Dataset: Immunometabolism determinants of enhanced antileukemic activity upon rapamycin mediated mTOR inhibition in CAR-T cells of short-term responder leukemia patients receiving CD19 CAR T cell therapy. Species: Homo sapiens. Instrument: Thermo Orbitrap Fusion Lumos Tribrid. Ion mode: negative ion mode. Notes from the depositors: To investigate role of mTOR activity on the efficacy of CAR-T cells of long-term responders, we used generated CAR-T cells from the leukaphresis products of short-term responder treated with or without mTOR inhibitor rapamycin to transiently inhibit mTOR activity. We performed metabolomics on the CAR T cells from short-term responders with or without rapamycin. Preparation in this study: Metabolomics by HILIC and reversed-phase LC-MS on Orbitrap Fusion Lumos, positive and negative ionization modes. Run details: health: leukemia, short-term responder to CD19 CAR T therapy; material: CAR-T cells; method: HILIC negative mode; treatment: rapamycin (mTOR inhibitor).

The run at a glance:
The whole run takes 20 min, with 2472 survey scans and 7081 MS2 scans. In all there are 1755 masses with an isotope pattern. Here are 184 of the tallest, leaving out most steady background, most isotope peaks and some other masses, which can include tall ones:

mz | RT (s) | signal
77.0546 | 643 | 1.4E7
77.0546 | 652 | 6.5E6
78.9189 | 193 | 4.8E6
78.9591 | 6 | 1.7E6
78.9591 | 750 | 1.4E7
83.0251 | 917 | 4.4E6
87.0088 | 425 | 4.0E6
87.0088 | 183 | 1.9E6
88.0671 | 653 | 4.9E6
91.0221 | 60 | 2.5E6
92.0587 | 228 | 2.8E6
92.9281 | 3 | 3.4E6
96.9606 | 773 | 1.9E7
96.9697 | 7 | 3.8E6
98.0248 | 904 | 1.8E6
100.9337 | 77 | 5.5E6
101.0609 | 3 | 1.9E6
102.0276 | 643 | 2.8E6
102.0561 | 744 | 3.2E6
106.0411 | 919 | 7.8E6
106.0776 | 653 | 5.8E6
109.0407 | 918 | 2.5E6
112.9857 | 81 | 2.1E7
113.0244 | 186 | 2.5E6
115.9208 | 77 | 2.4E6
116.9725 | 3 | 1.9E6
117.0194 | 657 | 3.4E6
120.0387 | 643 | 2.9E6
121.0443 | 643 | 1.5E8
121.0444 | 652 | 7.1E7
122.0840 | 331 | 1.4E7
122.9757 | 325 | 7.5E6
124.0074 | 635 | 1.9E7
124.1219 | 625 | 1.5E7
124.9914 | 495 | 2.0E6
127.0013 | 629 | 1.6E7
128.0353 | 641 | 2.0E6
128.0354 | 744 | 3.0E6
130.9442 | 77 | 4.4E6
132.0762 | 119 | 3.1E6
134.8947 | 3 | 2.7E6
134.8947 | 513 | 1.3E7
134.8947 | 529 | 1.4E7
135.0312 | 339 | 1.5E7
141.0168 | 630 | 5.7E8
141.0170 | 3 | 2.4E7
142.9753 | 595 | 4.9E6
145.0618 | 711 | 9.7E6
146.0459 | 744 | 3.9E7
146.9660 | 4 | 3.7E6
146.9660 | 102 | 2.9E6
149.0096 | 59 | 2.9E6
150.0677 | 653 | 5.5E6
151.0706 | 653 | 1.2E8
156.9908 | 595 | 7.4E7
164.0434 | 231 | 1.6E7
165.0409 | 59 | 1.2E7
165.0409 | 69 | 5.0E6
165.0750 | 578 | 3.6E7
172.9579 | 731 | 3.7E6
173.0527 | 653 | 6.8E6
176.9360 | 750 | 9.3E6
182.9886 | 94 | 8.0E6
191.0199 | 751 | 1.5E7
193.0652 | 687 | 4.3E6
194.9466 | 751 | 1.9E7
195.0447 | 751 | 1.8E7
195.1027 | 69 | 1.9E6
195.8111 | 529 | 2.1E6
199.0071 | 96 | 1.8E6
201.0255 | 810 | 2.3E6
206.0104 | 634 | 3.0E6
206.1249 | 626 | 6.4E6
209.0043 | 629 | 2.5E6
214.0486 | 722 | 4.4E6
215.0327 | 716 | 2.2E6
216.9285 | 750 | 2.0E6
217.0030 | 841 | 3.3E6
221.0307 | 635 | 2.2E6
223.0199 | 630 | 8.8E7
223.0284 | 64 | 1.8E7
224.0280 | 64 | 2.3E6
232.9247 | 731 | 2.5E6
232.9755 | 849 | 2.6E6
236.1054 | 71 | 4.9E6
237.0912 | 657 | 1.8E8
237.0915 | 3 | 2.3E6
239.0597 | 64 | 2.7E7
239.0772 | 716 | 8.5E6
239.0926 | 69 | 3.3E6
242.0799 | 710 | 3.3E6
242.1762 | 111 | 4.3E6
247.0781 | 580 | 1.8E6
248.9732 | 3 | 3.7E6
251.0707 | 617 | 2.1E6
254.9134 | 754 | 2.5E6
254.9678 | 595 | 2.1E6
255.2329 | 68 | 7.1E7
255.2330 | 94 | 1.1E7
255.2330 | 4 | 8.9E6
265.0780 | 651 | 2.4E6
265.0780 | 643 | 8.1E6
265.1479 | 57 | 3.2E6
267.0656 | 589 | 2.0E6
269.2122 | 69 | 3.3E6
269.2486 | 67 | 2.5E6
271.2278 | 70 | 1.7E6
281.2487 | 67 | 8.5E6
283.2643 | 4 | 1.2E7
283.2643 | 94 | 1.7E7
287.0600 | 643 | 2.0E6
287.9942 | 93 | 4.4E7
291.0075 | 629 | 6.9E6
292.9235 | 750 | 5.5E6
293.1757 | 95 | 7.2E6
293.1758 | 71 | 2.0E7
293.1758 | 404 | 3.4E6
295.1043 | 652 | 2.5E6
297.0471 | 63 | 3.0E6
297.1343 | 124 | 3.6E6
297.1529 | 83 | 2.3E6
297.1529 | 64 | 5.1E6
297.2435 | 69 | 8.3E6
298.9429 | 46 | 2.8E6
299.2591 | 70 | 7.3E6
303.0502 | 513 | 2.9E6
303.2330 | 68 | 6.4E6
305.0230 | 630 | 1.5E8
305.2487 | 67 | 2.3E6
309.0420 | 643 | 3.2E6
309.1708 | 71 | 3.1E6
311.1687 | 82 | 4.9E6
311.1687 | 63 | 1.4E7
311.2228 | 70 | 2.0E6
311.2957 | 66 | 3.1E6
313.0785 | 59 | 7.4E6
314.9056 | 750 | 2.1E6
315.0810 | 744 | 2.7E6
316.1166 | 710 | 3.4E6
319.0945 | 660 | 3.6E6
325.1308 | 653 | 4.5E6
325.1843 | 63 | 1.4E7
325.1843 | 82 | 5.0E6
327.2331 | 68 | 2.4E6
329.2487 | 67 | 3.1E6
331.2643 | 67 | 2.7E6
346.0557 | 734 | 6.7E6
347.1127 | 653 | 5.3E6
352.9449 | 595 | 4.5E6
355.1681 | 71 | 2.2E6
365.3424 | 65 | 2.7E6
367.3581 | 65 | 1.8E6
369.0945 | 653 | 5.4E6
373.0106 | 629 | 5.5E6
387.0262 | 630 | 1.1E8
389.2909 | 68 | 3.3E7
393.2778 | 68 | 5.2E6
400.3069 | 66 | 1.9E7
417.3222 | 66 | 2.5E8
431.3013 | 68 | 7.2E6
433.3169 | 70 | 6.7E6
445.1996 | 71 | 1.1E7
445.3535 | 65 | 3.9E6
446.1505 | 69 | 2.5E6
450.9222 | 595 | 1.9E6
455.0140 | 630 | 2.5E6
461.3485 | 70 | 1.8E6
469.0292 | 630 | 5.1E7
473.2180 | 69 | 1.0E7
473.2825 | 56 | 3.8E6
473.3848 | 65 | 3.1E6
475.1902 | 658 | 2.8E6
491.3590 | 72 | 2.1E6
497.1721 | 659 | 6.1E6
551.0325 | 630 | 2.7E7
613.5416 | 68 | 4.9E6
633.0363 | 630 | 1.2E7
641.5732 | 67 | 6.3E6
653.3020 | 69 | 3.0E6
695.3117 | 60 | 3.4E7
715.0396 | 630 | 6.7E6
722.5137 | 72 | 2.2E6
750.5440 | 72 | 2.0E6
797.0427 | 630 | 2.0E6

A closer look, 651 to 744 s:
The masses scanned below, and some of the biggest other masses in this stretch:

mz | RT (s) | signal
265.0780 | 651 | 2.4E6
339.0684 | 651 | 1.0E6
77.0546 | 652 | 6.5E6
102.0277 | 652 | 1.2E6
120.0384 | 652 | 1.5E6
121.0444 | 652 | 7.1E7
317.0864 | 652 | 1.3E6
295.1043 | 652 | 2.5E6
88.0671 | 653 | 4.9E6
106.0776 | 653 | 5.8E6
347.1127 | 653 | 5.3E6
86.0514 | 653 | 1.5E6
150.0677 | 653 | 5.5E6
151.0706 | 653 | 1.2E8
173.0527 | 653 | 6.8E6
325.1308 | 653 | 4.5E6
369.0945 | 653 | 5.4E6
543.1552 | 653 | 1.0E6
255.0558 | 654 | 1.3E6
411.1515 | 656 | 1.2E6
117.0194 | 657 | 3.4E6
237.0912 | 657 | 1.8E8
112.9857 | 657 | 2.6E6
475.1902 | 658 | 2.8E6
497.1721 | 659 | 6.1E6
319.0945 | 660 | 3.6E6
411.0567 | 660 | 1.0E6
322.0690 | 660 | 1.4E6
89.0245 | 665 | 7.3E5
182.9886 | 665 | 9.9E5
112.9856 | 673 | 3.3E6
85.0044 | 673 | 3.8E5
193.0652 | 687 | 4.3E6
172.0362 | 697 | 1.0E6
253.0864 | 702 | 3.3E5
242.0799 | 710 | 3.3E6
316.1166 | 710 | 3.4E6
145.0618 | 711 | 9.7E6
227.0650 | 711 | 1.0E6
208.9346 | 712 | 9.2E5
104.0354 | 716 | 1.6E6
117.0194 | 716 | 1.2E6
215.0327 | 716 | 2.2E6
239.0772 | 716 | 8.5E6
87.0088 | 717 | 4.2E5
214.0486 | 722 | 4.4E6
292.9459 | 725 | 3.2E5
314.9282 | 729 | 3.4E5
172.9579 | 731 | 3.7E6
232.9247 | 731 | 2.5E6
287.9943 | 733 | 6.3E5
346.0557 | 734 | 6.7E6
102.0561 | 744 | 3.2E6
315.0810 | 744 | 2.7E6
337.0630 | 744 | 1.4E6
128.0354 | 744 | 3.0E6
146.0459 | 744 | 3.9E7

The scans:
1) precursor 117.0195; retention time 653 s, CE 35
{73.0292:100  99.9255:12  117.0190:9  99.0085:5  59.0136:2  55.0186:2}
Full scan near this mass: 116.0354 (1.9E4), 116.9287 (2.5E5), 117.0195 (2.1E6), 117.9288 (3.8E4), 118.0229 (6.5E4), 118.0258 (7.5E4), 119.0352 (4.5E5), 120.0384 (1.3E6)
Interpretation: The ion is C4H5O4-.
Peak formulas, by exact mass:
- 73.0292 = C3H5O2- loss of CO2
- 99.0085 = C4H3O3- loss of H2O
- 117.0190 = C4H5O4- precursor

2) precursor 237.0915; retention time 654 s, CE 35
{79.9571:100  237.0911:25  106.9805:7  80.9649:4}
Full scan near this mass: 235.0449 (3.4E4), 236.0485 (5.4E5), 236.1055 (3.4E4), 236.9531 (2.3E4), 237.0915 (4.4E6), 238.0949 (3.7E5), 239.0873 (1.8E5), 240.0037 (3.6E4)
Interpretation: [M-H]- of C8H18N2O4S: 4-(2-Hydroxyethyl)-1-piperazineethanesulfonic acid, O=S(=O)(O)CCN1CCN(CCO)CC1.
Possible structures for C8H18N2O4S [M-H]- (probability):
- 94% 4-(2-Hydroxyethyl)-1-piperazineethanesulfonic acid, O=S(=O)(O)CCN1CCN(CCO)CC1
- 6% not listed
Peak formulas, by exact mass:
- 80.9649 = HO3S- loss of C8H16N2O
- 106.9805 = C2H3O3S- loss of C6H14N2O
- 237.0911 = C8H17N2O4S- precursor

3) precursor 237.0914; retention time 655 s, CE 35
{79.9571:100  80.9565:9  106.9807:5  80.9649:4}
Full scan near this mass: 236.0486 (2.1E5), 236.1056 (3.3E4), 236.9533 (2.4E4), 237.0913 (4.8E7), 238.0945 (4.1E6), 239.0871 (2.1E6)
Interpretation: [M-H]- of C8H18N2O4S: 4-(2-Hydroxyethyl)-1-piperazineethanesulfonic acid, O=S(=O)(O)CCN1CCN(CCO)CC1.
Possible structures for C8H18N2O4S [M-H]- (probability):
- 94% 4-(2-Hydroxyethyl)-1-piperazineethanesulfonic acid, O=S(=O)(O)CCN1CCN(CCO)CC1
- 6% not listed
Peak formulas, by exact mass:
- 80.9649 = HO3S- loss of C8H16N2O
- 106.9807 = C2H3O3S- loss of C6H14N2O

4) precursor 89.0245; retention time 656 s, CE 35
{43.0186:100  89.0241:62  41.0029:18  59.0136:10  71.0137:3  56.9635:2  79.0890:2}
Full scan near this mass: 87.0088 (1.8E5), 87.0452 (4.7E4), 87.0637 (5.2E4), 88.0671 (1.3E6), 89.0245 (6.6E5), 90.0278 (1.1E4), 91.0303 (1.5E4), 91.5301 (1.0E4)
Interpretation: The ion is C3H5O3-.
Peak formulas, by exact mass:
- 41.0029 = C2HO- loss of CH4O2
- 43.0186 = C2H3O- loss of CH2O2
- 59.0136 = C2H3O2- loss of CH2O
- 89.0241 = C3H5O3- precursor

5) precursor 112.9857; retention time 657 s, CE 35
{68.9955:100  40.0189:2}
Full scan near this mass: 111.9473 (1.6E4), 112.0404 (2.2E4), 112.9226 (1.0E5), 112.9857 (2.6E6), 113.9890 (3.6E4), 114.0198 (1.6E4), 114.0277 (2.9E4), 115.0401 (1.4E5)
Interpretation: The ion is C2F3O2-. Class: Carboxylic acids and derivatives. May be an in-source fragment.
Peak formulas, by exact mass:
- 68.9955 = CF3- loss of CO2

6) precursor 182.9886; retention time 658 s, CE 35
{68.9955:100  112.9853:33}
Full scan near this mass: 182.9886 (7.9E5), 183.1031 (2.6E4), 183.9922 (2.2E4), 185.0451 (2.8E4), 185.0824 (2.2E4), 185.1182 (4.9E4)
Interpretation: The ion is C3HF6O2-.
Peak formulas, by exact mass:
- 68.9955 = CF3- loss of C2HF3O2
- 112.9853 = C2F3O2- loss of CHF3

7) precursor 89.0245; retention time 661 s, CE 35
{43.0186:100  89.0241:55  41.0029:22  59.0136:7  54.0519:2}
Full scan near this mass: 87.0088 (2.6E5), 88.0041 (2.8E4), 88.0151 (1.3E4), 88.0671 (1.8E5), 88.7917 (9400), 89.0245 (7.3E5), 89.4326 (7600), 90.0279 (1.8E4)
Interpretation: The ion is C3H5O3-.
Peak formulas, by exact mass:
- 41.0029 = C2HO- loss of CH4O2
- 43.0186 = C2H3O- loss of CH2O2
- 59.0136 = C2H3O2- loss of CH2O
- 89.0241 = C3H5O3- precursor

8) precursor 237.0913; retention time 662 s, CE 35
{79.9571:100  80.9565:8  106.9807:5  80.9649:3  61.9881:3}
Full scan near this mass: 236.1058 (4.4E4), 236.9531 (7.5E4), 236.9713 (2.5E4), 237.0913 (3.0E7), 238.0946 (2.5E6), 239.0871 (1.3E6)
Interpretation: [M-H]- of C8H18N2O4S: 4-(2-Hydroxyethyl)-1-piperazineethanesulfonic acid, O=S(=O)(O)CCN1CCN(CCO)CC1. Class: Diazinanes.
Possible structures for C8H18N2O4S [M-H]- (probability):
- 94% 4-(2-Hydroxyethyl)-1-piperazineethanesulfonic acid, O=S(=O)(O)CCN1CCN(CCO)CC1
- 6% not listed
Peak formulas, by exact mass:
- 106.9807 = C2H3O3S- loss of C6H14N2O

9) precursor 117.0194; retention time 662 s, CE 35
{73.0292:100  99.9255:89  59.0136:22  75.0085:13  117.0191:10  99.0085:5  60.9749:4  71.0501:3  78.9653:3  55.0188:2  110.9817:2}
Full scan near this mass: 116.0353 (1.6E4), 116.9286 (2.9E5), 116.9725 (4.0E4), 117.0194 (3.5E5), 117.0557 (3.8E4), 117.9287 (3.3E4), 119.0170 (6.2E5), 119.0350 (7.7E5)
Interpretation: The ion is C4H5O4-.
Peak formulas, by exact mass:
- 59.0136 = C2H3O2- loss of C2H2O2
- 73.0292 = C3H5O2- loss of CO2
- 75.0085 = C2H3O3- loss of C2H2O
- 99.0085 = C4H3O3- loss of H2O
- 117.0191 = C4H5O4- precursor

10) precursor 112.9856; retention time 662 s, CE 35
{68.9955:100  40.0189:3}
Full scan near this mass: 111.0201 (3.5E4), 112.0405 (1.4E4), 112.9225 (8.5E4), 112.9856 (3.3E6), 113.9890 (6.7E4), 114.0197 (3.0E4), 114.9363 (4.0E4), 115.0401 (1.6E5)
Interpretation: The ion is C2F3O2-. May be an in-source fragment.
Peak formulas, by exact mass:
- 68.9955 = CF3- loss of CO2

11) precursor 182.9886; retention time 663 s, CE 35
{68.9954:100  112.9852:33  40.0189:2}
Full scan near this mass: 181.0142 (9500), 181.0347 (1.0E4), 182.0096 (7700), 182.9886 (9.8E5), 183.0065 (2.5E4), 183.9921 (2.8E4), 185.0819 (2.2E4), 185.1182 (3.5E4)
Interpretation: The ion is C3HF6O2-.
Peak formulas, by exact mass:
- 68.9954 = CF3- loss of C2HF3O2
- 112.9852 = C2F3O2- loss of CHF3

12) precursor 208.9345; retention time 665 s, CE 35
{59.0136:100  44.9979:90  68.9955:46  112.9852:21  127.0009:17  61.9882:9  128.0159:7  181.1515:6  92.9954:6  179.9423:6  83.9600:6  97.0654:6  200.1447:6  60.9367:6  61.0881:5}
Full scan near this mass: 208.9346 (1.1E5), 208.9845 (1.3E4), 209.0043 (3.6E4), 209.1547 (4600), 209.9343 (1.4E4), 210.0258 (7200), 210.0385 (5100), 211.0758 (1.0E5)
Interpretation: No confident formula. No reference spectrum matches.

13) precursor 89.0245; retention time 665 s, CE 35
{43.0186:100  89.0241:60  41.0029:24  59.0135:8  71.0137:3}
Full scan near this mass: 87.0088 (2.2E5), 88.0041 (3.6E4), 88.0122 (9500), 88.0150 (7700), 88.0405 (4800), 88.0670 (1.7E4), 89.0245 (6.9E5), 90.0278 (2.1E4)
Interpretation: The ion is C3H5O3-.
Peak formulas, by exact mass:
- 41.0029 = C2HO- loss of CH4O2
- 43.0186 = C2H3O- loss of CH2O2
- 59.0135 = C2H3O2- loss of CH2O
- 89.0241 = C3H5O3- precursor

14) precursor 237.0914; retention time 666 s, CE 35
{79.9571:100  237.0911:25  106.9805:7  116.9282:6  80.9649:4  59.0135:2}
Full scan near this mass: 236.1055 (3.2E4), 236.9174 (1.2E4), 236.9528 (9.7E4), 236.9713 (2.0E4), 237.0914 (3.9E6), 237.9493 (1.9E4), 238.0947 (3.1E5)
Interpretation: [M-H]- of C8H18N2O4S: 4-(2-Hydroxyethyl)-1-piperazineethanesulfonic acid, O=S(=O)(O)CCN1CCN(CCO)CC1. Class: Diazinanes.
Possible structures for C8H18N2O4S [M-H]- (probability):
- 94% 4-(2-Hydroxyethyl)-1-piperazineethanesulfonic acid, O=S(=O)(O)CCN1CCN(CCO)CC1
- 6% not listed
Peak formulas, by exact mass:
- 106.9805 = C2H3O3S- loss of C6H14N2O
- 237.0911 = C8H17N2O4S- precursor

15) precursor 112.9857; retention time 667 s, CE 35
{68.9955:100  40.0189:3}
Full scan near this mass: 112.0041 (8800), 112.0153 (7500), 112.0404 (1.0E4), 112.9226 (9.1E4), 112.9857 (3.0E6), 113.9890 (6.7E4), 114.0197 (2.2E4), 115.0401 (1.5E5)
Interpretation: The ion is C2F3O2-. May be an in-source fragment.
Peak formulas, by exact mass:
- 68.9955 = CF3- loss of CO2

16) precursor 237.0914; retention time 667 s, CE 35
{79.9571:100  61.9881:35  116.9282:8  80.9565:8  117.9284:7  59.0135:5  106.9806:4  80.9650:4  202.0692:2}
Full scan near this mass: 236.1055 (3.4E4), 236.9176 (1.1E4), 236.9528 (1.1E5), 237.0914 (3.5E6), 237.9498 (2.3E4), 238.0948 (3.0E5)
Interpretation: The ion is C8H17N2O4S-.
Peak formulas, by exact mass:
- 59.0135 = C2H3O2- loss of C6H14N2O2S
- 106.9806 = C2H3O3S- loss of C6H14N2O

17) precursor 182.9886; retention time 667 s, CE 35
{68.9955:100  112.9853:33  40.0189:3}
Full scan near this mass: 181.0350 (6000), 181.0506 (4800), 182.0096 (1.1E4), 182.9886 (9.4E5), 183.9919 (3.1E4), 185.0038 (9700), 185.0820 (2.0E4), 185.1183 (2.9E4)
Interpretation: The ion is C3HF6O2-.
Peak formulas, by exact mass:
- 68.9955 = CF3- loss of C2HF3O2
- 112.9853 = C2F3O2- loss of CHF3

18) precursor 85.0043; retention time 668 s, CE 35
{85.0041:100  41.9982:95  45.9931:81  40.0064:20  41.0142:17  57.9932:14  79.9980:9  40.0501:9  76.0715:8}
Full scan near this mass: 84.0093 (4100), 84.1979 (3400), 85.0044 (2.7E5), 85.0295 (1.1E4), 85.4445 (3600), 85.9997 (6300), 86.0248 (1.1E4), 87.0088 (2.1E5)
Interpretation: The ion is C2HN2O2-.
Peak formulas, by exact mass:
- 41.9982 = CNO- loss of HNCO
- 57.9932 = CNO2- loss of HCN
- 85.0041 = C2HN2O2- precursor

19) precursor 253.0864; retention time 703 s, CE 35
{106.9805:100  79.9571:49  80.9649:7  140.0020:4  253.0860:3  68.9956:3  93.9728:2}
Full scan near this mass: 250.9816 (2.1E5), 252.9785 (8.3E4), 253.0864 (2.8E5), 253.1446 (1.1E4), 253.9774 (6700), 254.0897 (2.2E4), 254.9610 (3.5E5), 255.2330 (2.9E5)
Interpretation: Tentative composition C8H17N2O5S-.
Peak formulas, by exact mass:
- 80.9649 = HO3S- loss of C8H16N2O2
- 106.9805 = C2H3O3S- loss of C6H14N2O2
- 253.0860 = C8H17N2O5S- precursor

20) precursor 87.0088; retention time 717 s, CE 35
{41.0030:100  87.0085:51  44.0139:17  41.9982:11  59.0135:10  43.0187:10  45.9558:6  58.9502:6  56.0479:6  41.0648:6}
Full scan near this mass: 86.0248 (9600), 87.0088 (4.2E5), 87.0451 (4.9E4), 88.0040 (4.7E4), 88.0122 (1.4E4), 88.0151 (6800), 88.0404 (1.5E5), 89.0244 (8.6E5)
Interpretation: The ion is C3H3O3-. A better scan would help confirm this.
Peak formulas, by exact mass:
- 41.0030 = C2HO- loss of CH2O2
- 43.0187 = C2H3O- loss of CO2
- 59.0135 = C2H3O2- loss of CO
- 87.0085 = C3H3O3- precursor

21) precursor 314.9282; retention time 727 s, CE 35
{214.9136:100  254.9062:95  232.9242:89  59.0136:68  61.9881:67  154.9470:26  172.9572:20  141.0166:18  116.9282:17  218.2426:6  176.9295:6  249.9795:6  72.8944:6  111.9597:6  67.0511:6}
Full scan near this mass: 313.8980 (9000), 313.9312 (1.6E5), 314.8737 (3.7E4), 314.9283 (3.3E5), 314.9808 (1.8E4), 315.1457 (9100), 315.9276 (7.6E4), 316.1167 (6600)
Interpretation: Reads as inorganic or metal-containing ion.

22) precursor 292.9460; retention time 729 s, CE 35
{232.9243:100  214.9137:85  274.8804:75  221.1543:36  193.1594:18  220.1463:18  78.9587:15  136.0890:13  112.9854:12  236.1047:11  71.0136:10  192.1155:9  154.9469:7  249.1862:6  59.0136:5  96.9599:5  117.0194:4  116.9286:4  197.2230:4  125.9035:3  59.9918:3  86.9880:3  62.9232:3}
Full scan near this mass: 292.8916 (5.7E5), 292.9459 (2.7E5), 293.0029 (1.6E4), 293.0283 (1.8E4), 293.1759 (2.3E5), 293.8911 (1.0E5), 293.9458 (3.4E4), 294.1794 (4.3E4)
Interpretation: Reads as inorganic or metal-containing ion. The spectrum may be mixed.

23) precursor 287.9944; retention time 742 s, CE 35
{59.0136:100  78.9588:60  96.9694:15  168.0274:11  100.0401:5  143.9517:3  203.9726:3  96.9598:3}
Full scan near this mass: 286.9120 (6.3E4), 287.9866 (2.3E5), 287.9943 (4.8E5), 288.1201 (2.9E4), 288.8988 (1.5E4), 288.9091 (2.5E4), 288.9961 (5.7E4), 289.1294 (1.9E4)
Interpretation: Formula candidates: C8H8N3O5P2- 0.72. If right, neutral C8H9N3O5P2, [M-H]-. If C8H8N3O5P2-: assigned ions: 100.0401 C4H6NO2-, 59.0136 C2H3O2-. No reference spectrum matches.

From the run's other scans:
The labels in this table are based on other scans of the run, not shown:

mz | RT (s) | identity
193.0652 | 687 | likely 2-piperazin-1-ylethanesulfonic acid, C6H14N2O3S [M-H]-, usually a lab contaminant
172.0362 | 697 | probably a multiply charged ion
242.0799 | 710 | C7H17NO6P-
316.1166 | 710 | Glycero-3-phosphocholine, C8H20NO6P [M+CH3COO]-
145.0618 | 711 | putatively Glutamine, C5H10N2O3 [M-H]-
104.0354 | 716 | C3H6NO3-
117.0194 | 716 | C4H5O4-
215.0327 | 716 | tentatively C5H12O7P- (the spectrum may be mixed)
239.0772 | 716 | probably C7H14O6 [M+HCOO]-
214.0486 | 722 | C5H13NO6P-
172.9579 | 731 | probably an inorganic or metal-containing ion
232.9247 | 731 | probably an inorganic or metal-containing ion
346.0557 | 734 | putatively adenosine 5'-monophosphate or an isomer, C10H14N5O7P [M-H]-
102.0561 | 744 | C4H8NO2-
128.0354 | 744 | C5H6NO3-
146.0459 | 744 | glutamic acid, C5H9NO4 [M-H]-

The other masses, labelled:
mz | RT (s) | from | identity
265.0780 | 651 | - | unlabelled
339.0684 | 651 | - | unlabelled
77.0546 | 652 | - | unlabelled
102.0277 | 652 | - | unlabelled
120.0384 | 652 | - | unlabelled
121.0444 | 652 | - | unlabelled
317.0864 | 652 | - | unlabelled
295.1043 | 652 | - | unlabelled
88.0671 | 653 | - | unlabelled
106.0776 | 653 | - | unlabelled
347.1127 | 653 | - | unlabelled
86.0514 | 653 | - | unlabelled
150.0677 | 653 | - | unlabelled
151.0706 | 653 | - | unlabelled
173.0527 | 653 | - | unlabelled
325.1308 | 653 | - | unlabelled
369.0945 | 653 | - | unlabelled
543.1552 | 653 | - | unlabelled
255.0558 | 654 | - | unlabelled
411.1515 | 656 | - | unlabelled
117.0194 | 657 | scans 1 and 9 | C4H5O4-
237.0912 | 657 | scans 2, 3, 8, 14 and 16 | 4-(2-Hydroxyethyl)-1-piperazineethanesulfonic acid, C8H18N2O4S [M-H]-, usually a lab contaminant
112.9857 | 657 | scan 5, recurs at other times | C2F3O2- (perhaps background, or a peak's tail)
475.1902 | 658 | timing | probably [2M-H]- of the molecule that gives 237.0912 (C8H18N2O4S), usually a lab contaminant
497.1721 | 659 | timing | probably [2M+Na-2H]- of the molecule that gives 237.0912 (C8H18N2O4S), usually a lab contaminant
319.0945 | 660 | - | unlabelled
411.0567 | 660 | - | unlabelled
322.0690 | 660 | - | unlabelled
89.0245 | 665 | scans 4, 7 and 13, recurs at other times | C3H5O3- (perhaps background, or a peak's tail)
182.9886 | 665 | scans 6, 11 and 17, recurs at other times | C3HF6O2- (perhaps background, or a peak's tail)
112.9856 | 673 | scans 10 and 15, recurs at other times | C2F3O2- (perhaps background, or a peak's tail)
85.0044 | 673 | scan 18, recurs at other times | C2HN2O2- (perhaps background, or a peak's tail)
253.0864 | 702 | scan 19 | tentatively C8H17N2O5S-
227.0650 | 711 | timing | probably [M-H+CH3COONa]- of the molecule that gives 145.0618 (putatively Glutamine)
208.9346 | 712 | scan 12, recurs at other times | unlabelled (perhaps background, or a peak's tail)
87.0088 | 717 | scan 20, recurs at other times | probably C3H3O3- (perhaps background, or a peak's tail)
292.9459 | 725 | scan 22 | probably an inorganic or metal-containing ion
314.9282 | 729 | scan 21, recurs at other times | probably an inorganic or metal-containing ion (perhaps background, or a peak's tail)
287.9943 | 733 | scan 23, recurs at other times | unlabelled (perhaps background, or a peak's tail)
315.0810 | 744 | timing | probably [2M+Na-2H]- of the molecule that gives 146.0459 (glutamic acid)
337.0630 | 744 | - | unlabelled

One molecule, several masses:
- At 657 s, 3 masses probably come from one molecule, 4-(2-Hydroxyethyl)-1-piperazineethanesulfonic acid (C8H18N2O4S), usually a lab contaminant: 237.0912 [M-H]-, 475.1902 [2M-H]- and 497.1721 [2M+Na-2H]-.
- At 711 s, 2 masses probably come from one molecule, putatively Glutamine (C5H10N2O3): 145.0618 [M-H]- and 227.0650 [M-H+CH3COONa]-.
- At 744 s, 2 masses probably come from one molecule, glutamic acid (C5H9NO4): 146.0459 [M-H]- and 315.0810 [2M+Na-2H]-.